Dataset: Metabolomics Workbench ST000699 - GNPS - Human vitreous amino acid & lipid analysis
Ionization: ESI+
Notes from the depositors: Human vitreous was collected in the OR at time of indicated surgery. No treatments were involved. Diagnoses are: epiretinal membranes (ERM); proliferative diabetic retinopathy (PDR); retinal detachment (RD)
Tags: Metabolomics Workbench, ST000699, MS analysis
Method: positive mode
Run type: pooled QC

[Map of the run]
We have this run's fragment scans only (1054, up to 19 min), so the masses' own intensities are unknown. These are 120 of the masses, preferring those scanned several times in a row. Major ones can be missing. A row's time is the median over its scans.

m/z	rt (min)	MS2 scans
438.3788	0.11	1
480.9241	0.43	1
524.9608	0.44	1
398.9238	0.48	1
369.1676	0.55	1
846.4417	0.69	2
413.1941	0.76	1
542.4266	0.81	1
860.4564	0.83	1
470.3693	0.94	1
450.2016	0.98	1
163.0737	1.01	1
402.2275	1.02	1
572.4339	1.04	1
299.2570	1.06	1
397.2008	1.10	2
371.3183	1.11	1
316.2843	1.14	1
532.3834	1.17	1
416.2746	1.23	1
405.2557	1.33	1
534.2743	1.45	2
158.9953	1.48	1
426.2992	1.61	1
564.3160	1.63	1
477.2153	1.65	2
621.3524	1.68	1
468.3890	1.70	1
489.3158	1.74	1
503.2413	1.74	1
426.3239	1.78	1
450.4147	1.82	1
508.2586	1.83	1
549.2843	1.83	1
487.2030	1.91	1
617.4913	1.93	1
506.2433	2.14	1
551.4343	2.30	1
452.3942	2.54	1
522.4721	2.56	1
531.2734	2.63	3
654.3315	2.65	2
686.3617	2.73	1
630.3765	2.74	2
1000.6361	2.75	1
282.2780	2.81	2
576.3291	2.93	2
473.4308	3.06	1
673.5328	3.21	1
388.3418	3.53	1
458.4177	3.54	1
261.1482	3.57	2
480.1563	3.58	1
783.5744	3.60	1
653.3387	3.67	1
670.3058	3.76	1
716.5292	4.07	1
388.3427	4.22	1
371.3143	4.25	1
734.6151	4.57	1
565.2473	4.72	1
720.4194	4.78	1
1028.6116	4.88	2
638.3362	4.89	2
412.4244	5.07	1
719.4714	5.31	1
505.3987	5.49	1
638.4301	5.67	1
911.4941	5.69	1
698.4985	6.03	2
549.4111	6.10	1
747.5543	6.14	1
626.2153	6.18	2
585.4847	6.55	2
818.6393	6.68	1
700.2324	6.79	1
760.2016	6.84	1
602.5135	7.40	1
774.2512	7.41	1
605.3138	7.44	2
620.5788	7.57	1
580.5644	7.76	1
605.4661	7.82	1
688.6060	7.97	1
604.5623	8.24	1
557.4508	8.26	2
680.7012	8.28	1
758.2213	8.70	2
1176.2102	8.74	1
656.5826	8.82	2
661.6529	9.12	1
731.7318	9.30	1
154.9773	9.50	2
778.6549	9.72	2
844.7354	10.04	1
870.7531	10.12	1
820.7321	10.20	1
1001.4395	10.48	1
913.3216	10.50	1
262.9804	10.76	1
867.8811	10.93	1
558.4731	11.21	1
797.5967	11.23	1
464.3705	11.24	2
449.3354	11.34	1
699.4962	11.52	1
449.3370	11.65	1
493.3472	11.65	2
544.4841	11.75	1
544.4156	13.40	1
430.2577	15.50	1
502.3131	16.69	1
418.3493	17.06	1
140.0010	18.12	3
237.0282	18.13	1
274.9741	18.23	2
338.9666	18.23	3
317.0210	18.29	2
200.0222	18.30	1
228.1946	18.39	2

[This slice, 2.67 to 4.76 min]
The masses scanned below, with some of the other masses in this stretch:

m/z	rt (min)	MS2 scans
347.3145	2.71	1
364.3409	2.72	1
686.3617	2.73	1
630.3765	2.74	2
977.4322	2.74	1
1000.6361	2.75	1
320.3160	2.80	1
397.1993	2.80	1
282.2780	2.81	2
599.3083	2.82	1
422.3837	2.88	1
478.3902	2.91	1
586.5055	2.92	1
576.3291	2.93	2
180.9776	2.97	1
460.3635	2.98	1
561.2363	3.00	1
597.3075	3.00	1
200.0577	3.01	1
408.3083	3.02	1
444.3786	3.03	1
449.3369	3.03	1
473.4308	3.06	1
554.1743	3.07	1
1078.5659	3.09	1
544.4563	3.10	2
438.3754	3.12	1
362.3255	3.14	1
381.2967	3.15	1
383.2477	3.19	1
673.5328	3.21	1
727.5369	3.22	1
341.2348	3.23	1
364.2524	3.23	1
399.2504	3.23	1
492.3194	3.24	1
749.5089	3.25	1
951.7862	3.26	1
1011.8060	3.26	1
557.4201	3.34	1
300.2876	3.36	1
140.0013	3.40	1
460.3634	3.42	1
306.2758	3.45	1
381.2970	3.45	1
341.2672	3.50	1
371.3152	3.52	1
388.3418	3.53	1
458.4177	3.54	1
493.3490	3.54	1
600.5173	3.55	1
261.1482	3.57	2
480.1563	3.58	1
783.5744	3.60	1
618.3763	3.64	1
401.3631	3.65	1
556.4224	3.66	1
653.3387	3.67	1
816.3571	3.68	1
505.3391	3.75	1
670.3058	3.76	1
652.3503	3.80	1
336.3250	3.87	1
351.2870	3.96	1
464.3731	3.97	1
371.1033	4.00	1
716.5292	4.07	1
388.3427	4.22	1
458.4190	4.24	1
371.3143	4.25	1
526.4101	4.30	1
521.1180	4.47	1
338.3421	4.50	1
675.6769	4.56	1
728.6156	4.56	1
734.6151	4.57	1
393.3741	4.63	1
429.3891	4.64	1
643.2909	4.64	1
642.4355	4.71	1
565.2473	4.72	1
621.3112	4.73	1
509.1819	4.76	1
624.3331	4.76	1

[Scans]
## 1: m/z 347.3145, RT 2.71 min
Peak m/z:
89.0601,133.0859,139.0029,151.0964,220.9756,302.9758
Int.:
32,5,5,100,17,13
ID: C20H43O4+; most likely C20H42O4 as [M+H]+. No structure assigned. (p = 0.96). Class: Organooxygen compounds.
Possible structures for C20H42O4 [M+H]+ (probability):
  2-[2-(2-tetradecoxyethoxy)ethoxy]ethanol, CCCCCCCCCCCCCCOCCOCCOCCO, p=0.46
  2-[2-(2-tetradecan-2-yloxyethoxy)ethoxy]ethanol, CCCCCCCCCCCCC(C)OCCOCCOCCO, p=0.06
  not listed, p=0.48

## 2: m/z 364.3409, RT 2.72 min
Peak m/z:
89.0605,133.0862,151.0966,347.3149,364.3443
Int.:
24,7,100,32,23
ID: Elutes with scan 1, and the two masses fit one molecule, C20H42O4, as [M+H]+ there and [M+NH4]+ here. Neutral losses: NH3 to 347.3149. [M+NH4]+ of C20H42O4; probably 2-[2-(2-tetradecoxyethoxy)ethoxy]ethanol, CCCCCCCCCCCCCCOCCOCCOCCO or a near isomer. (p = 0.72) Class: Organooxygen compounds.

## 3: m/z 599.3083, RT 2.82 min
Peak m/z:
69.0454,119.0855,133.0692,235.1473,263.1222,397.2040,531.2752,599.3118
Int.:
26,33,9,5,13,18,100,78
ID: By mass alone: 119.0855 C9H11+, 69.0454 C3H5N2+. Formula: undetermined. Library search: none.

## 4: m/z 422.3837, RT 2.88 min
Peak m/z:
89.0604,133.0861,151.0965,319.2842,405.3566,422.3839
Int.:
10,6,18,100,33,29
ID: C23H52NO5+; most likely C23H48O5 as [M+NH4]+. No structure assigned. (p = 0.97) Class: Organooxygen compounds.

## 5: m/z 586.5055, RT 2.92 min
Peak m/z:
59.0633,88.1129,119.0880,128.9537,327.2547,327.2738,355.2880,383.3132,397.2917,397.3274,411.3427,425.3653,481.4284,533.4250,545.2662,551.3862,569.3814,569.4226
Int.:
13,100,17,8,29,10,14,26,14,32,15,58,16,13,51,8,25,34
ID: Fragment formulas: 425.3653 C26H49O4+, 383.3132 C23H43O4+, 327.2547 C19H35O4+. Best ion formula, uncertain: C34H68NO6+. (p = 0.58)

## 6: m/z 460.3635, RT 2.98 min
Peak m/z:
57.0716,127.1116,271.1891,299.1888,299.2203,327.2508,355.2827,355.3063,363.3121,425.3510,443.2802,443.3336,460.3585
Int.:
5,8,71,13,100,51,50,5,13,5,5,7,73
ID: Tentative formulas, best first: C25H50NO6+, score 0.87. Under C25H50NO6+: assigned product ions: 299.2203 C17H31O4+, 271.1891 C15H27O4+. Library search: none.

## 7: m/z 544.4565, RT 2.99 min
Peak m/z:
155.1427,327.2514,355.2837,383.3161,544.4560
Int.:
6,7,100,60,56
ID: Assigned product ions: 383.3161 C23H43O4+, 355.2837 C21H39O4+, 327.2514 C19H35O4+, 155.1427 C10H19O+. C31H62NO6+; most likely C31H58O6 as [M+NH4]+. No structure assigned. (p = 0.99) Class: Glycerolipids.

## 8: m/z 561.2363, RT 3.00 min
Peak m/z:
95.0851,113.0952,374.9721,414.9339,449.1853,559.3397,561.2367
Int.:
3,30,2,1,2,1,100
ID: Tentative formulas, best first: C22H41O16+, score 0.12. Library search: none.

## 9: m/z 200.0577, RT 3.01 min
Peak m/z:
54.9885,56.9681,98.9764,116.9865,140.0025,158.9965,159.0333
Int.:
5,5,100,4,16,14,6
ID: Probably not a sample metabolite as such: calcium adduct ion, CaC7H14NO3+. (p = 0.58)

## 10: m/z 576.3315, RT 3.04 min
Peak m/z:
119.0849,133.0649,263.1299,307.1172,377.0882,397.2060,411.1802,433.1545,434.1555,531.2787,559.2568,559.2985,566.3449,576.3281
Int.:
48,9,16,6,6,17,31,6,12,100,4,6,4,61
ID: Neutral losses: C2H7N to 531.2787. Tentative formulas, best first: C35H46NO6+, score 0.29. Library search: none.

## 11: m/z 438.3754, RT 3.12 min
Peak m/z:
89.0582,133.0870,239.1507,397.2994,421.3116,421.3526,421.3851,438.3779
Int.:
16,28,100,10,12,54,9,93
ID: C23H52NO6+; most likely C23H48O6 as [M+NH4]+. No structure assigned. (p = 0.96). Class: Organooxygen compounds.
Possible structures for C23H48O6 [M+NH4]+ (probability):
  2-[2-[2-[2-(2-tridecoxyethoxy)ethoxy]ethoxy]ethoxy]ethanol, CCCCCCCCCCCCCOCCOCCOCCOCCOCCO, p=0.20
  CCCCCCCCCCCC(C)OCCOCCOCCOCCOCCO (in silico), p=0.08
  CC(C)CC(C)CCCC(C)CCOCCOCCOCCOCCOCCO, p=0.03
  not listed, p=0.69

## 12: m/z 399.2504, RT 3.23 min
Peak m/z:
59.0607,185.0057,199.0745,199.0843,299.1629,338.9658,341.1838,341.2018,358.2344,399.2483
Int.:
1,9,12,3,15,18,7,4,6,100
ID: Ion formula C18H40O7P+; adduct and structure open. A better scan would help confirm this.

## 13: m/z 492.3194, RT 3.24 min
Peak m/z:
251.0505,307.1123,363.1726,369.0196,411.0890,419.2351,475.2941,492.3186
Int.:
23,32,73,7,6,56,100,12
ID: Neutral losses: NH3 to 475.2941. Likely bis(2,4-ditert-butylphenyl) hydrogen phosphate, CC(C)(C)c1ccc(OP(=O)(O)Oc2ccc(C(C)(C)C)cc2C(C)(C)C)c(C(C)(C)C)c1 (C28H43O4P, [M+NH4]+). (p = 0.73). Class: Organic phosphoric acids and derivatives.
Possible structures for C28H43O4P [M+NH4]+ (probability):
  bis(2,4-ditert-butylphenyl) hydrogen phosphate, CC(C)(C)c1ccc(OP(=O)(O)Oc2ccc(C(C)(C)C)cc2C(C)(C)C)c(C(C)(C)C)c1, p=0.73
  not listed, p=0.27

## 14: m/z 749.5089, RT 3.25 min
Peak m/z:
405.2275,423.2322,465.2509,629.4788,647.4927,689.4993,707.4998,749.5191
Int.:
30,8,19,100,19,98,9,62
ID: Tentative formulas, best first: C43H74O8P+, score 0.27. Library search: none.

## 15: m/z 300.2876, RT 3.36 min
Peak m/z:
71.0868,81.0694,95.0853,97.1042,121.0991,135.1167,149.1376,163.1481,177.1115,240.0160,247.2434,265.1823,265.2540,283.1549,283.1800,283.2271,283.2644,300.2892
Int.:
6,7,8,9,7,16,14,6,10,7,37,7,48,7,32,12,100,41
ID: Fragment formulas: 283.2644 C18H35O2+, 265.2540 C18H33O+. Ion formula C18H38NO2+; adduct and structure open. (p = 1.00)

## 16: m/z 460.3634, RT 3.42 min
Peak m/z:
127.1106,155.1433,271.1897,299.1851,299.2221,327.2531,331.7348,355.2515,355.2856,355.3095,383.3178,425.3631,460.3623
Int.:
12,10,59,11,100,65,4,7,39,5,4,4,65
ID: C25H50NO6+; most likely C25H46O6 as [M+NH4]+. No structure assigned. (p = 0.99) Class: Glycerolipids.

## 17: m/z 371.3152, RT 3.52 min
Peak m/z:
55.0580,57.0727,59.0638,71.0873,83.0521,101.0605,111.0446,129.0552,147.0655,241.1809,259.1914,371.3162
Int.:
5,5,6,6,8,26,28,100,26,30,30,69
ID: Assigned product ions: 259.1914 C14H27O4+, 241.1809 C14H25O3+, 129.0552 C6H9O3+, 111.0446 C6H7O2+. Ion formula C22H43O4+; adduct and structure open. (p = 1.00) Class: Fatty Acyls.

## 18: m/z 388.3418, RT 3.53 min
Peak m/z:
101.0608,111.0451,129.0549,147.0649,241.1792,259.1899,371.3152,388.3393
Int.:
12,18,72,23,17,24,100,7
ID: Ion formula C22H46NO4+; adduct and structure open. (p = 1.00) Class: Fatty Acyls.

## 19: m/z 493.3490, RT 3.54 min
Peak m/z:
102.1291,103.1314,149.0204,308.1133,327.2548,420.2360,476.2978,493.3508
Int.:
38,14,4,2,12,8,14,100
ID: Ion formula C27H50NaO6+; adduct and structure open.

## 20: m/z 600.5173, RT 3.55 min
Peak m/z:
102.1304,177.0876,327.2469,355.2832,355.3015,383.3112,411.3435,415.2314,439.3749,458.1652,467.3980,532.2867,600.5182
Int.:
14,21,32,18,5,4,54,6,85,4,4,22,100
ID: [M+NH4]+ of TG 32:0, C35H66O6 (rule-based lipid annotation).

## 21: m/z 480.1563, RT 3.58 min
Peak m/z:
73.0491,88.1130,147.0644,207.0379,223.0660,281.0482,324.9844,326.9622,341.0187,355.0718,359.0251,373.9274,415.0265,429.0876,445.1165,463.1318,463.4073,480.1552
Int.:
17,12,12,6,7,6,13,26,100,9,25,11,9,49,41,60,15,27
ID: Likely siloxane background ion. (p = 0.95)

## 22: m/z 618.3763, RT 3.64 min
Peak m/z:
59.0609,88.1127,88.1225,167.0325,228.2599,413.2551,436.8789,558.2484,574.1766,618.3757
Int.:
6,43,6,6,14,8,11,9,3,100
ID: By mass alone: 88.1127 C5H14N+, 59.0609 C2H7N2+. Formula: undetermined. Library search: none.

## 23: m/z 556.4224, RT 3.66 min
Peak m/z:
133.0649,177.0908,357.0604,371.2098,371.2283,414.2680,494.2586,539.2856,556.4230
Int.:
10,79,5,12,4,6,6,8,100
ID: Tentative formulas, best first: C31H58NO7+, score 0.12. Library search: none.

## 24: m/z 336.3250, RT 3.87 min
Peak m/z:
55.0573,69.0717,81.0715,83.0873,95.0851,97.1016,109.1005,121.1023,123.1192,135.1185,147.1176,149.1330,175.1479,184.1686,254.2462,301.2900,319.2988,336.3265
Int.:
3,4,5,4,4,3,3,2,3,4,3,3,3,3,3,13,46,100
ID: Ion formula C22H42NO+; adduct and structure open. (p = 0.99)

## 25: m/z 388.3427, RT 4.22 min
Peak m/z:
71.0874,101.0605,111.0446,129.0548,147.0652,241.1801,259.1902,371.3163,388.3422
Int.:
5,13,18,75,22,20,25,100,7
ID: Ion formula C22H46NO4+; adduct and structure open. (p = 1.00) Class: Fatty Acyls.

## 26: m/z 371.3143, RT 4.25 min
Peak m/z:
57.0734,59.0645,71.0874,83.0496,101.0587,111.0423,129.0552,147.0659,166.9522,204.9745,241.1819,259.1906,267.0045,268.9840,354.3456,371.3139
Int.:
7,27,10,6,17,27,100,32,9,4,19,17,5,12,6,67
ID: [M+H]+ of C22H42O4; best candidate, uncertain: Di(2-ethylhexyl) adipate, CCCCC(CC)COC(=O)CCCCC(=O)OCC(CC)CCCC. (p = 0.66). Class: Fatty Acyls. A better scan would help confirm this.
Possible structures for C22H42O4 [M+H]+ (probability):
  Di(2-ethylhexyl) adipate, CCCCC(CC)COC(=O)CCCCC(=O)OCC(CC)CCCC, p=0.66
  bis(2,2,4-trimethylpentyl) hexanedioate, CC(C)CC(C)(C)COC(=O)CCCCC(=O)OCC(C)(C)CC(C)C, p=0.04
  Dioctyl adipate, CCCCCCCCOC(=O)CCCCC(=O)OCCCCCCCC, p=0.03
  not listed, p=0.27

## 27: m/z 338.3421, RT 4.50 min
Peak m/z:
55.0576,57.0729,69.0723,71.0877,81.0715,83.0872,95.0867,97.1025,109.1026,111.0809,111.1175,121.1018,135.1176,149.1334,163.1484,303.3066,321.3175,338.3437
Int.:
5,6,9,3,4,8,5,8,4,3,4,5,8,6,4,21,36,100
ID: Ion formula C22H44NO+; adduct and structure open. (p = 0.97) Class: Fatty Acyls.

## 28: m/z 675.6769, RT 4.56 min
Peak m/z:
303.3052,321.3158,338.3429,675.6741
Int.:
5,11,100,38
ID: Ion formula C44H87N2O2+; adduct and structure open. (p = 0.98) Class: Fatty Acyls.

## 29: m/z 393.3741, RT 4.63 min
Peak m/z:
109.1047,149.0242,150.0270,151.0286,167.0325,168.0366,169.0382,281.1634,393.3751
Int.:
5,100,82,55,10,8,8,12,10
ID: Best ion formula, uncertain: C26H49O2+. This ion alone may not settle the call. Much of the strong signal is not assigned to this ion.

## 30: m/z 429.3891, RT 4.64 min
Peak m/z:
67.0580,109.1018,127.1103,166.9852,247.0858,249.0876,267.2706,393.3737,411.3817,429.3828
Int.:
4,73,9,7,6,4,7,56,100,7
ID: Assigned product ions: 411.3817 C26H51O3+, 109.1018 C8H13+. C26H53O4+; most likely C26H52O4 as [M+H]+. No structure assigned. (p = 0.99) Class: Fatty Acyls.

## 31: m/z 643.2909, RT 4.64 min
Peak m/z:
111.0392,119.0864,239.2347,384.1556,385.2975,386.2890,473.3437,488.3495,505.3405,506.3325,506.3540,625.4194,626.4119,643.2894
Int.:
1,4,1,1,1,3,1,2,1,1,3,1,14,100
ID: Ion formula C33H50NaO7P2+; adduct and structure open. This ion alone may not settle the call.

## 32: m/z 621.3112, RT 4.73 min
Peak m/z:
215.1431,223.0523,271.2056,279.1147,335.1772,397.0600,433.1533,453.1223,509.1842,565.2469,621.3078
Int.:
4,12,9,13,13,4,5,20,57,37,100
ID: C33H51O7P2+; most likely C33H50O7P2 as [M+H]+. No structure assigned. (p = 0.95) Class: Benzene and substituted derivatives.

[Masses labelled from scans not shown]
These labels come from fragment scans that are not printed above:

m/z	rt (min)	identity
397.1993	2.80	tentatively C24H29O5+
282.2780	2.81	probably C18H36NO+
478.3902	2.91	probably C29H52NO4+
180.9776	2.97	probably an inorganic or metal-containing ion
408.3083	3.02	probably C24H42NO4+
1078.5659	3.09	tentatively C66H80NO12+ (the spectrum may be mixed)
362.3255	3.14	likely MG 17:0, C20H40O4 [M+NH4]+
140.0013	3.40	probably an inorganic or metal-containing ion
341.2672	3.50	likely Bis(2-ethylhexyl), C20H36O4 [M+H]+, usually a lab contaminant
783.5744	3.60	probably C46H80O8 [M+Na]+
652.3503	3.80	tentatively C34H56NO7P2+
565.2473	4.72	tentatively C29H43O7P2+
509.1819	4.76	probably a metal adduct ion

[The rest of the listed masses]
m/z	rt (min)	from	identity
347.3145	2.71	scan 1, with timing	probably [M+H]+ of the molecule that gives 364.3409 (likely 2-[2-(2-tetradecoxyethoxy)ethoxy]ethanol or an isomer), usually a lab contaminant
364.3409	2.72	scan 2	likely 2-[2-(2-tetradecoxyethoxy)ethoxy]ethanol or an isomer, C20H42O4 [M+NH4]+, usually a lab contaminant
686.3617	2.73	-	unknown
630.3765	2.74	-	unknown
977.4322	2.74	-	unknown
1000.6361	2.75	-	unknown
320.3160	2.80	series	probably a PEG-type polymer or detergent, one of a series with steps of C2H4O
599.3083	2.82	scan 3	unknown
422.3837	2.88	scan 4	probably C23H48O5 [M+NH4]+
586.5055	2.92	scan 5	tentatively C34H68NO6+
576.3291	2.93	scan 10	unknown
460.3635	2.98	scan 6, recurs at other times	unknown (perhaps background, or a peak's tail)
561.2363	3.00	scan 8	unknown
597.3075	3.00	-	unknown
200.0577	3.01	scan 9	probably a calcium adduct ion
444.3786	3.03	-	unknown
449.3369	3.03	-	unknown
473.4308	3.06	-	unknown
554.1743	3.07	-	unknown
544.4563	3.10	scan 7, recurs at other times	probably C31H58O6 [M+NH4]+ (perhaps background, or a peak's tail)
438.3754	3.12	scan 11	probably C23H48O6 [M+NH4]+
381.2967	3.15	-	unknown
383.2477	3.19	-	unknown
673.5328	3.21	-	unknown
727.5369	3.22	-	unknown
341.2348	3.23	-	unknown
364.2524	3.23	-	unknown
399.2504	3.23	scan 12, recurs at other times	probably C18H40O7P+ (perhaps background, or a peak's tail)
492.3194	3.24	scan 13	likely bis(2,4-ditert-butylphenyl) hydrogen phosphate, C28H43O4P [M+NH4]+, usually a lab contaminant
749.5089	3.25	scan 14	unknown
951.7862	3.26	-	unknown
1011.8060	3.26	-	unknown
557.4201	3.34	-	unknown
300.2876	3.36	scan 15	C18H38NO2+
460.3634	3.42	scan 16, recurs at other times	probably C25H46O6 [M+NH4]+ (perhaps background, or a peak's tail)
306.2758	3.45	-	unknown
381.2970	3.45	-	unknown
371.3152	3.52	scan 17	C22H43O4+
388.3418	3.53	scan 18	C22H46NO4+
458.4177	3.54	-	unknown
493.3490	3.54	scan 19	probably C27H50NaO6+
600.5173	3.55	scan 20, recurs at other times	TG 32:0, C35H66O6 [M+NH4]+ (perhaps background, or a peak's tail)
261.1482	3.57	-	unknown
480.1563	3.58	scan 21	probably a siloxane background ion
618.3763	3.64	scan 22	unknown
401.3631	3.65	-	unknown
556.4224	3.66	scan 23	unknown
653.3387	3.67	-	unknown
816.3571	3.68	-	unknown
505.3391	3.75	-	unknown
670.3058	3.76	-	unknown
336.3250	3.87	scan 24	C22H42NO+
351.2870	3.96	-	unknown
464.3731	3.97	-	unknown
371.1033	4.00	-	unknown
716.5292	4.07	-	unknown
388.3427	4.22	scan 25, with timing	probably [M+NH4]+ of the molecule that gives 371.3143 (tentatively Di(2-ethylhexyl) adipate), usually a lab contaminant
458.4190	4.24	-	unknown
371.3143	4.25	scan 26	tentatively Di(2-ethylhexyl) adipate, C22H42O4 [M+H]+, usually a lab contaminant
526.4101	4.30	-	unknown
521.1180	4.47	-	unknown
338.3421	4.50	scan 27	C22H44NO+
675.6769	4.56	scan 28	C44H87N2O2+
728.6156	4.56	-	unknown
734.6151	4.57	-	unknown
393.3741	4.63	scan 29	tentatively C26H49O2+ (the spectrum may be mixed)
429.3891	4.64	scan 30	probably C26H52O4 [M+H]+
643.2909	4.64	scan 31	probably C33H50NaO7P2+
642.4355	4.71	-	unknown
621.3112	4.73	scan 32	probably C33H50O7P2 [M+H]+
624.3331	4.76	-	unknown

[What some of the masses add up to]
- At 2.72 min, 2 masses probably come from one molecule, likely 2-[2-(2-tetradecoxyethoxy)ethoxy]ethanol or an isomer (C20H42O4), usually a lab contaminant: 364.3409 [M+NH4]+ and 347.3145 [M+H]+.
- At 4.25 min, 2 masses probably come from one molecule, tentatively Di(2-ethylhexyl) adipate (C22H42O4), usually a lab contaminant: 371.3143 [M+H]+ and 388.3427 [M+NH4]+.